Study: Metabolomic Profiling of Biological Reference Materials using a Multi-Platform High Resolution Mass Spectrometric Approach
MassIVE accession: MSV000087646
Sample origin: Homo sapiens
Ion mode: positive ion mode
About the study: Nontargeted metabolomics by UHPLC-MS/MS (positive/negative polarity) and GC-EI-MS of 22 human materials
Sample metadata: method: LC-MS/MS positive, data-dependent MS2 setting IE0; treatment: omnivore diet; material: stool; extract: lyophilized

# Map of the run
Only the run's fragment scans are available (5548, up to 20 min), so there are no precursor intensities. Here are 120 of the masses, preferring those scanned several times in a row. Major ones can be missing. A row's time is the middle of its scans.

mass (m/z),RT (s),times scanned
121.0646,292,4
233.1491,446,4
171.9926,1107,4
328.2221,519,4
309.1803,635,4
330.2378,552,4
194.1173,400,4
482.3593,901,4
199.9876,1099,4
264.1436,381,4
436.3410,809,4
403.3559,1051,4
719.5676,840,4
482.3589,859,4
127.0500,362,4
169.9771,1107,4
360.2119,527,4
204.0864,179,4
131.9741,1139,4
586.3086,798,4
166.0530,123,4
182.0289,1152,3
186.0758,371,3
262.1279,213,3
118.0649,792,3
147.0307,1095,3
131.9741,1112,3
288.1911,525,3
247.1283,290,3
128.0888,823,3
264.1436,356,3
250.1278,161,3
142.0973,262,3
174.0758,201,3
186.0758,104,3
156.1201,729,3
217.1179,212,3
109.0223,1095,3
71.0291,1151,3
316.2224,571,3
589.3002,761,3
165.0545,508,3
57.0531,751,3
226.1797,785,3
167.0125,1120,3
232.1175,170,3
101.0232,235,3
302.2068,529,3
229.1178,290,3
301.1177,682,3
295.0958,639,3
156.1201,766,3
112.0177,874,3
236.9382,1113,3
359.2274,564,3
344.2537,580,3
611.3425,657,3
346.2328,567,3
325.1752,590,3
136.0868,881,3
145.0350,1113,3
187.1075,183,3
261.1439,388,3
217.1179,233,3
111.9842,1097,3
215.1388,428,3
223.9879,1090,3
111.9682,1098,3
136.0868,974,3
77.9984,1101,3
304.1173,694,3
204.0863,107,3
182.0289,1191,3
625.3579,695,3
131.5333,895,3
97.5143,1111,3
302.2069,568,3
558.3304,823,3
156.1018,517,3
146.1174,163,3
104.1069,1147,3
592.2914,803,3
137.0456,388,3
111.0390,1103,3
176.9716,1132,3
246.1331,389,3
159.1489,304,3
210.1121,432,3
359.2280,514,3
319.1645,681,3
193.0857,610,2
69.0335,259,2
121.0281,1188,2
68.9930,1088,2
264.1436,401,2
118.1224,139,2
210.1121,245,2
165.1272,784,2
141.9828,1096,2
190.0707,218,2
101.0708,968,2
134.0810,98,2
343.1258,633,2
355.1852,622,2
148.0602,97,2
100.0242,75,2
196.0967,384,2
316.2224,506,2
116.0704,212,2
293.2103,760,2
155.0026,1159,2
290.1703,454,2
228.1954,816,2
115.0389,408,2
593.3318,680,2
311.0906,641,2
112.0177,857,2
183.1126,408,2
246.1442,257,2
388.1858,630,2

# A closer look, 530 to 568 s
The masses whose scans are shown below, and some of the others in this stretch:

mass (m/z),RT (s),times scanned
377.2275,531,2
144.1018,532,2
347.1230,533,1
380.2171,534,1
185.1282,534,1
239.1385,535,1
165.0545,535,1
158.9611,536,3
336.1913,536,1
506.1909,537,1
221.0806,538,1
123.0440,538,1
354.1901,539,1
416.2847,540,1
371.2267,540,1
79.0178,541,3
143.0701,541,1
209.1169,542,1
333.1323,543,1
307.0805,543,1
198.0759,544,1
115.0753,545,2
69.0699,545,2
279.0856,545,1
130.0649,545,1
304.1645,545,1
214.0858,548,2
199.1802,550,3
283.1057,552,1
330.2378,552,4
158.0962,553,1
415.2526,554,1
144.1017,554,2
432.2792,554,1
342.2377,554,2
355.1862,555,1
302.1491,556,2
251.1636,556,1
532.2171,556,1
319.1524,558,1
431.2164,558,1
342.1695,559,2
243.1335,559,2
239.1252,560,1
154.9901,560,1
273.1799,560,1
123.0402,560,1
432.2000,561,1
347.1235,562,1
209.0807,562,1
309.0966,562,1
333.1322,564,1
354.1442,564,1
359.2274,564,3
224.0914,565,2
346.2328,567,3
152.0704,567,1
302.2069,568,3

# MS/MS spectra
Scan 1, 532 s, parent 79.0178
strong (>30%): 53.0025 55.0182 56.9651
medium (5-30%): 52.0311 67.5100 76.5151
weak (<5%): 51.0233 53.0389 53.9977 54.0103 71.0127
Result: Composition C5H3O+; not identified further. May be an in-source fragment.

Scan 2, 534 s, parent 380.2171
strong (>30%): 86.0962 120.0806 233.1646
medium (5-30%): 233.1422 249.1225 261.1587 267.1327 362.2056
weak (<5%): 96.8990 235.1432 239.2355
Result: C19H30N3O5+; most likely C19H29N3O5 as [M+H]+. No structure assigned. Class: Polypeptides.
Ranked candidates for C19H29N3O5 [M+H]+: Ile-Phe-Thr, CCC(C)C(N)C(=O)NC(Cc1ccccc1)C(=O)NC(C(=O)O)C(C)O 22%; Leu-Phe-Thr, CC(C)CC(N)C(=O)NC(Cc1ccccc1)C(=O)NC(C(=O)O)C(C)O 19%; none of these 59%
Peak formulas, by exact mass: 86.0962: C5H12N+; 120.0806: C8H10N+; 233.1646: C14H21N2O+; 249.1225: C13H17N2O3+; 261.1587: C15H21N2O2+; 267.1327: C13H19N2O4+

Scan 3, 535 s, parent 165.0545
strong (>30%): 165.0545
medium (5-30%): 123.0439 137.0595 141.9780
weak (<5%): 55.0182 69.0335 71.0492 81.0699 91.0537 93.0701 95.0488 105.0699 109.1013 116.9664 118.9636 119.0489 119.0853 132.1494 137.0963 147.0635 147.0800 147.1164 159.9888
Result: Composition C9H9O3+; not identified further.

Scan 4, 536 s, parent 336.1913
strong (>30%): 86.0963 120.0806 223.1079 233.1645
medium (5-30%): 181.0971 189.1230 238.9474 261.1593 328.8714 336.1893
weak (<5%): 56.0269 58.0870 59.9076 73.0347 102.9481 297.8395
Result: Tentatively Leu-Phe-Gly, CC(C)CC(N)C(=O)NC(Cc1ccccc1)C(=O)NCC(=O)O or a related isomer (C17H25N3O4, [M+H]+). Class: Polypeptides.
Ranked candidates for C17H25N3O4 [M+H]+: Leu-Phe-Gly, CC(C)CC(N)C(=O)NC(Cc1ccccc1)C(=O)NCC(=O)O 31%; Ile-Phe-Gly, CCC(C)C(N)C(=O)NC(Cc1ccccc1)C(=O)NCC(=O)O 7%; none of these 62%
Peak formulas, by exact mass: 86.0963: C5H12N+; 120.0806: C8H10N+; 181.0971: C9H13N2O2+; 189.1230: C8H17N2O3+; 223.1079: C11H15N2O3+; 233.1645: C14H21N2O+; 261.1593: C15H21N2O2+ loss of C2H5NO2; 336.1893: C17H26N3O4+ precursor

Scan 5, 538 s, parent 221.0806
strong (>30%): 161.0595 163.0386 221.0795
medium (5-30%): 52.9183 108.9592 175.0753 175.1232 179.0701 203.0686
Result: Tentatively hispolon, CC(=O)C=C(O)C=Cc1ccc(O)c(O)c1 or a related isomer (C12H12O4, [M+H]+).
Ranked candidates for C12H12O4 [M+H]+: hispolon, CC(=O)C=C(O)C=Cc1ccc(O)c(O)c1 47%; none of these 53%
Peak formulas, by exact mass: 161.0595: C10H9O2+ loss of C2H4O2; 163.0386: C9H7O3+ loss of C3H6O; 175.0753: C11H11O2+ loss of CH2O2; 179.0701: C10H11O3+ loss of C2H2O; 221.0795: C12H13O4+ precursor

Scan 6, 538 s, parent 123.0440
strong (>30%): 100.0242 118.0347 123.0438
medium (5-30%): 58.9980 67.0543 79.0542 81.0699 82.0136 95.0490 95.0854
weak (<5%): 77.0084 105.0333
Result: Composition C7H7O2+; not identified further. A better scan would help confirm this. Much of the strong signal is not assigned to this ion.

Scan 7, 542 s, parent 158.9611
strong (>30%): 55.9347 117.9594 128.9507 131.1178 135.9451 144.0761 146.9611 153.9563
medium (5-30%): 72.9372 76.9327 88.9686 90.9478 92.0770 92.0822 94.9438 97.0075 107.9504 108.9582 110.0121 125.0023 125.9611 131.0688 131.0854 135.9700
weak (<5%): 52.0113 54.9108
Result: Likely inorganic or metal-containing ion.

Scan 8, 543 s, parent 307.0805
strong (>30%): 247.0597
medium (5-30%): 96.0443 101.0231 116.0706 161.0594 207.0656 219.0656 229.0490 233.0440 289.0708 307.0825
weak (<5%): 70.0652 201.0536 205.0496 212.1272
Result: C15H15O7+; most likely C15H14O7 as [M+H]+. No structure assigned.
Ranked candidates for C15H14O7 [M+H]+: COC(=O)C1(C2CCC(=O)O2)CC(=O)c2c(O)cccc2O1 22%; COC(=O)C12Oc3cccc(O)c3C(O)=C1C(=O)CCC2O 3%; none of these 75%
Peak formulas, by exact mass: 101.0231: C4H5O3+; 161.0594: C10H9O2+; 207.0656: C11H11O4+; 219.0656: C12H11O4+ loss of C3H4O3; 229.0490: C13H9O4+ loss of C2H6O3; 233.0440: C12H9O5+ loss of C3H6O2; 247.0597: C13H11O5+ loss of C2H4O2; 289.0708: C15H13O6+ loss of H2O; 307.0825: C15H15O7+ precursor

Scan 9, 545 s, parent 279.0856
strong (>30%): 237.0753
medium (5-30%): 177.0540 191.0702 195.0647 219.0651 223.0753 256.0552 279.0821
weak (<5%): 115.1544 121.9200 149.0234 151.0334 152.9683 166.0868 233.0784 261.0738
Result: C14H15O6+; most likely C14H14O6 as [M+H]+. No structure assigned.
Peak formulas, by exact mass: 149.0234: C8H5O3+; 177.0540: C10H9O3+; 191.0702: C11H11O3+ loss of C3H4O3; 195.0647: C10H11O4+ loss of C4H4O2; 219.0651: C12H11O4+ loss of C2H4O2; 237.0753: C12H13O5+ loss of C2H2O

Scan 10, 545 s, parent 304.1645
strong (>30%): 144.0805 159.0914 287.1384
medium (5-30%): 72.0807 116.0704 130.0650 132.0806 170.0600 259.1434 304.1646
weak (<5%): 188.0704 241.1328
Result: Likely tryptophylvaline, CC(C)C(NC(=O)C(N)Cc1c[nH]c2ccccc12)C(=O)O or a close isomer (C16H21N3O3, [M+H]+). Class: Carboxylic acids and derivatives.
Peak formulas, by exact mass: 72.0807: C4H10N+; 116.0704: C5H10NO2+; 130.0650: C9H8N+; 132.0806: C9H10N+; 144.0805: C10H10N+; 159.0914: C10H11N2+; 170.0600: C11H8NO+; 259.1434: C15H19N2O2+ loss of CH3NO; 287.1384: C16H19N2O3+ loss of NH3; 304.1646: C16H22N3O3+ precursor

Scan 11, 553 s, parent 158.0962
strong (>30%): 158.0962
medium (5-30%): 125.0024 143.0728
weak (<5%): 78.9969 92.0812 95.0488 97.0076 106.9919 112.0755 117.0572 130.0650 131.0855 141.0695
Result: Composition C11H12N+; not identified further. A better scan would help confirm this.

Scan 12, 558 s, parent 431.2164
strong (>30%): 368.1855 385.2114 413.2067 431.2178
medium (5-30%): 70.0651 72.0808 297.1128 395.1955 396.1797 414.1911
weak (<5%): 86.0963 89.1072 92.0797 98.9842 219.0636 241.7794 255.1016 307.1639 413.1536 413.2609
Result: C23H31N2O6+; most likely C23H30N2O6 as [M+H]+. No structure assigned.
Peak formulas, by exact mass: 70.0651: C4H8N+; 72.0808: C4H10N+; 86.0963: C5H12N+; 89.1072: C4H13N2+; 255.1016: C16H15O3+; 297.1128: C18H17O4+; 368.1855: C22H26NO4+ loss of CH5NO2; 385.2114: C22H29N2O4+ loss of CH2O2; 395.1955: C23H27N2O4+ loss of 2 H2O; 396.1797: C23H26NO5+ loss of H2O + NH3; 413.2067: C23H29N2O5+ loss of H2O; 414.1911: C23H28NO6+ loss of NH3; 431.2178: C23H31N2O6+ precursor

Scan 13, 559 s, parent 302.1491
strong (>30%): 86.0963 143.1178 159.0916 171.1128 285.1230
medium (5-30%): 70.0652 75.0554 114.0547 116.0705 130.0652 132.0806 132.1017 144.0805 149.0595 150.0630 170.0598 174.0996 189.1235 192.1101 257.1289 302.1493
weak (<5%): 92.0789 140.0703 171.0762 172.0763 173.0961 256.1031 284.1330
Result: Likely trp-pro, NC(Cc1c[nH]c2ccccc12)C(=O)N1CCCC1C(=O)O or a close isomer (C16H19N3O3, [M+H]+). Class: Carboxylic acids and derivatives.
Peak formulas, by exact mass: 70.0652: C4H8N+; 75.0554: C2H7N2O+; 86.0963: C5H12N+; 114.0547: C5H8NO2+; 116.0705: C5H10NO2+; 130.0652: C9H8N+; 132.0806: C9H10N+; 132.1017: C6H14NO2+; 140.0703: C7H10NO2+; 143.1178: C7H15N2O+; 144.0805: C10H10N+; 149.0595: C9H9O2+; 159.0916: C10H11N2+; 170.0598: C11H8NO+; 171.0762: C7H11N2O3+; 171.1128: C8H15N2O2+; 172.0763: C11H10NO+; 257.1289: C15H17N2O2+ loss of CH3NO; 285.1230: C16H17N2O3+ loss of NH3; 302.1493: C16H20N3O3+ precursor

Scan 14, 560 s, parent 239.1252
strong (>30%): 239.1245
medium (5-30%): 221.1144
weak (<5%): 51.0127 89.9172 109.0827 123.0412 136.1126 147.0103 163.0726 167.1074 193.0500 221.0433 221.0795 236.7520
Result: Best ion formula, uncertain: C11H20NaO4+.
Peak formulas, by exact mass: 123.0412: C5H8NaO2+; 163.0726: C8H12NaO2+ loss of C3H8O2; 167.1074: C10H15O2+; 221.1144: C11H18NaO3+ loss of H2O; 239.1245: C11H20NaO4+ precursor

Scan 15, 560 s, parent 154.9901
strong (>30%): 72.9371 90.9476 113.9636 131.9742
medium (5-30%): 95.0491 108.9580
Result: Likely inorganic or metal-containing ion.

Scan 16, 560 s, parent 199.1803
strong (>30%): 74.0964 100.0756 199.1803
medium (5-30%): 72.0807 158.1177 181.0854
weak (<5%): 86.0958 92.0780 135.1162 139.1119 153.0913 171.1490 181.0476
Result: C11H23N2O+; most likely C11H22N2O as [M+H]+. No structure assigned.
Ranked candidates for C11H22N2O [M+H]+: 3-cyclohexyl-1,1-diethylurea, CCN(CC)C(=O)NC1CCCCC1 38%; none of these 62%
Peak formulas, by exact mass: 72.0807: C4H10N+; 74.0964: C4H12N+; 100.0756: C5H10NO+ loss of C6H13N; 139.1119: C9H15O+ loss of C2H8N2; 199.1803: C11H23N2O+ precursor

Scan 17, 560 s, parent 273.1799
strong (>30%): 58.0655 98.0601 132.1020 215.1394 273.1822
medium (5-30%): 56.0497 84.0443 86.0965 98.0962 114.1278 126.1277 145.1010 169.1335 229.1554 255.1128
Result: C13H25N2O4+; most likely C13H24N2O4 as [M+H]+. No structure assigned. Class: Carboxylic acids and derivatives.
Peak formulas, by exact mass: 56.0497: C3H6N+; 58.0655: C3H8N+; 84.0443: C4H6NO+; 86.0965: C5H12N+; 98.0601: C5H8NO+; 98.0962: C6H12N+; 114.1278: C7H16N+; 126.1277: C8H16N+; 132.1020: C6H14NO2+; 145.1010: C11H13+; 169.1335: C9H17N2O+; 215.1394: C10H19N2O3+ loss of C3H6O; 229.1554: C11H21N2O3+ loss of C2H4O; 273.1822: C13H25N2O4+ precursor

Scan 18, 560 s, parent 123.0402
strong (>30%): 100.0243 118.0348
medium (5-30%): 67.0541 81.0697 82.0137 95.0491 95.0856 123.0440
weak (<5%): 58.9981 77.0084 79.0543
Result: Reads as magnesium adduct ion (MgC4H7N2O+).

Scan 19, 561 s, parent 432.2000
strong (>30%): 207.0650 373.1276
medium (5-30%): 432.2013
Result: Best ion formula, uncertain: C23H30NO7+.
Peak formulas, by exact mass: 207.0650: C11H11O4+; 373.1276: C20H21O7+ loss of C3H9N; 432.2013: C23H30NO7+ precursor

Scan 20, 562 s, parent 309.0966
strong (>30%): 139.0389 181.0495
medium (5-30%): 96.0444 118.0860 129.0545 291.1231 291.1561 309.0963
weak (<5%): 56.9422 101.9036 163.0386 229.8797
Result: Best ion formula, uncertain: C15H17O7+.
Peak formulas, by exact mass: 129.0545: C6H9O3+; 139.0389: C7H7O3+; 163.0386: C9H7O3+; 181.0495: C9H9O4+; 309.0963: C15H17O7+ precursor

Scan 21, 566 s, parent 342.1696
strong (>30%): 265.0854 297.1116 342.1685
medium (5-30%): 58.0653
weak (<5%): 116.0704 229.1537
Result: C20H24NO4+; most likely C20H24NO4 as [M]+. No structure assigned.
Peak formulas, by exact mass: 58.0653: C3H8N+; 265.0854: C17H13O3+; 297.1116: C18H17O4+ loss of C2H7N; 342.1685: C20H24NO4+ precursor

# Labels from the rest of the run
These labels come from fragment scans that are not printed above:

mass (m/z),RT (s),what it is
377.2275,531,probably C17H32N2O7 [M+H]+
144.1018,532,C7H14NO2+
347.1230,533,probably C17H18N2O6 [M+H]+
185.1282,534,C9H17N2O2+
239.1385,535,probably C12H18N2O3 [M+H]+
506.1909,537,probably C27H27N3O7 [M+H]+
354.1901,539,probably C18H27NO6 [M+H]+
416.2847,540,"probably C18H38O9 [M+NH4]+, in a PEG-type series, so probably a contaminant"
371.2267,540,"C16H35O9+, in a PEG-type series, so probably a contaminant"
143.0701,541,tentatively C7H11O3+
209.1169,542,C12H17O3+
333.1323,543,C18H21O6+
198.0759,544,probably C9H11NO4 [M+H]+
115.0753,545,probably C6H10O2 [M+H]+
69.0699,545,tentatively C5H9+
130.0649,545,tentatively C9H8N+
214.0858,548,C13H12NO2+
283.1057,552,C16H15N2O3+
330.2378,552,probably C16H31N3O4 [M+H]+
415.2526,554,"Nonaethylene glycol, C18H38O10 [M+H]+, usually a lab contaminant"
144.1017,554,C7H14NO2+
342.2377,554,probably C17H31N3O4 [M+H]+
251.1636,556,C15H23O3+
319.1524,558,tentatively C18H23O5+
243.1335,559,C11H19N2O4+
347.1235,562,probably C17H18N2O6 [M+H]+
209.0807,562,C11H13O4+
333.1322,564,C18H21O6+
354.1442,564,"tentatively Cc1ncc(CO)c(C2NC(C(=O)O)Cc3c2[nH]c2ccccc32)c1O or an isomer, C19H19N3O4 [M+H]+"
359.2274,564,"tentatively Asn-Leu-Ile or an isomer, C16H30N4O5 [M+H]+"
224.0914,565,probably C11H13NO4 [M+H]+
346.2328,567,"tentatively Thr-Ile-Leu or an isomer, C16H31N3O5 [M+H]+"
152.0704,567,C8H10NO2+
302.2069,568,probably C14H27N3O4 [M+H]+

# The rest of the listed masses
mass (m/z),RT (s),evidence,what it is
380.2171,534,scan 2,probably C19H29N3O5 [M+H]+
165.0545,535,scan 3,probably C9H9O3+
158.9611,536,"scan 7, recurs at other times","probably an inorganic or metal-containing ion (perhaps background, or a peak's tail)"
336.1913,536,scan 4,"tentatively Leu-Phe-Gly or an isomer, C17H25N3O4 [M+H]+"
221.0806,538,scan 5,"tentatively hispolon or an isomer, C12H12O4 [M+H]+"
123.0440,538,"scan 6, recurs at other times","probably C7H7O2+ (the spectrum may be mixed) (perhaps background, or a peak's tail)"
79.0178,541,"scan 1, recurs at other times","probably C5H3O+ (perhaps background, or a peak's tail)"
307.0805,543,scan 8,probably C15H14O7 [M+H]+
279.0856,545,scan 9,probably C14H14O6 [M+H]+
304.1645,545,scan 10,"likely tryptophylvaline or an isomer, C16H21N3O3 [M+H]+"
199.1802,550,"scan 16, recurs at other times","probably C11H22N2O [M+H]+ (perhaps background, or a peak's tail)"
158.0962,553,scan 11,probably C11H12N+
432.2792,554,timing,"probably [M+NH4]+ of the molecule that gives 415.2526 (Nonaethylene glycol), usually a lab contaminant"
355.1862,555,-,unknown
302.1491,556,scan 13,"likely trp-pro or an isomer, C16H19N3O3 [M+H]+"
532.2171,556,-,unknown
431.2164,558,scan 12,probably C23H30N2O6 [M+H]+
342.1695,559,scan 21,probably C20H24NO4 [M]+
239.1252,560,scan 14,tentatively C11H20NaO4+
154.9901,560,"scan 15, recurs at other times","probably an inorganic or metal-containing ion (perhaps background, or a peak's tail)"
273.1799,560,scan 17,probably C13H24N2O4 [M+H]+
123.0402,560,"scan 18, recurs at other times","probably a magnesium adduct ion (perhaps background, or a peak's tail)"
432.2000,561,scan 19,tentatively C23H30NO7+
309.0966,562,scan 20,tentatively C15H17O7+

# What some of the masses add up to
- At 554 s, 2 masses probably come from one molecule, Nonaethylene glycol (C18H38O10), usually a lab contaminant: 415.2526 [M+H]+ and 432.2792 [M+NH4]+.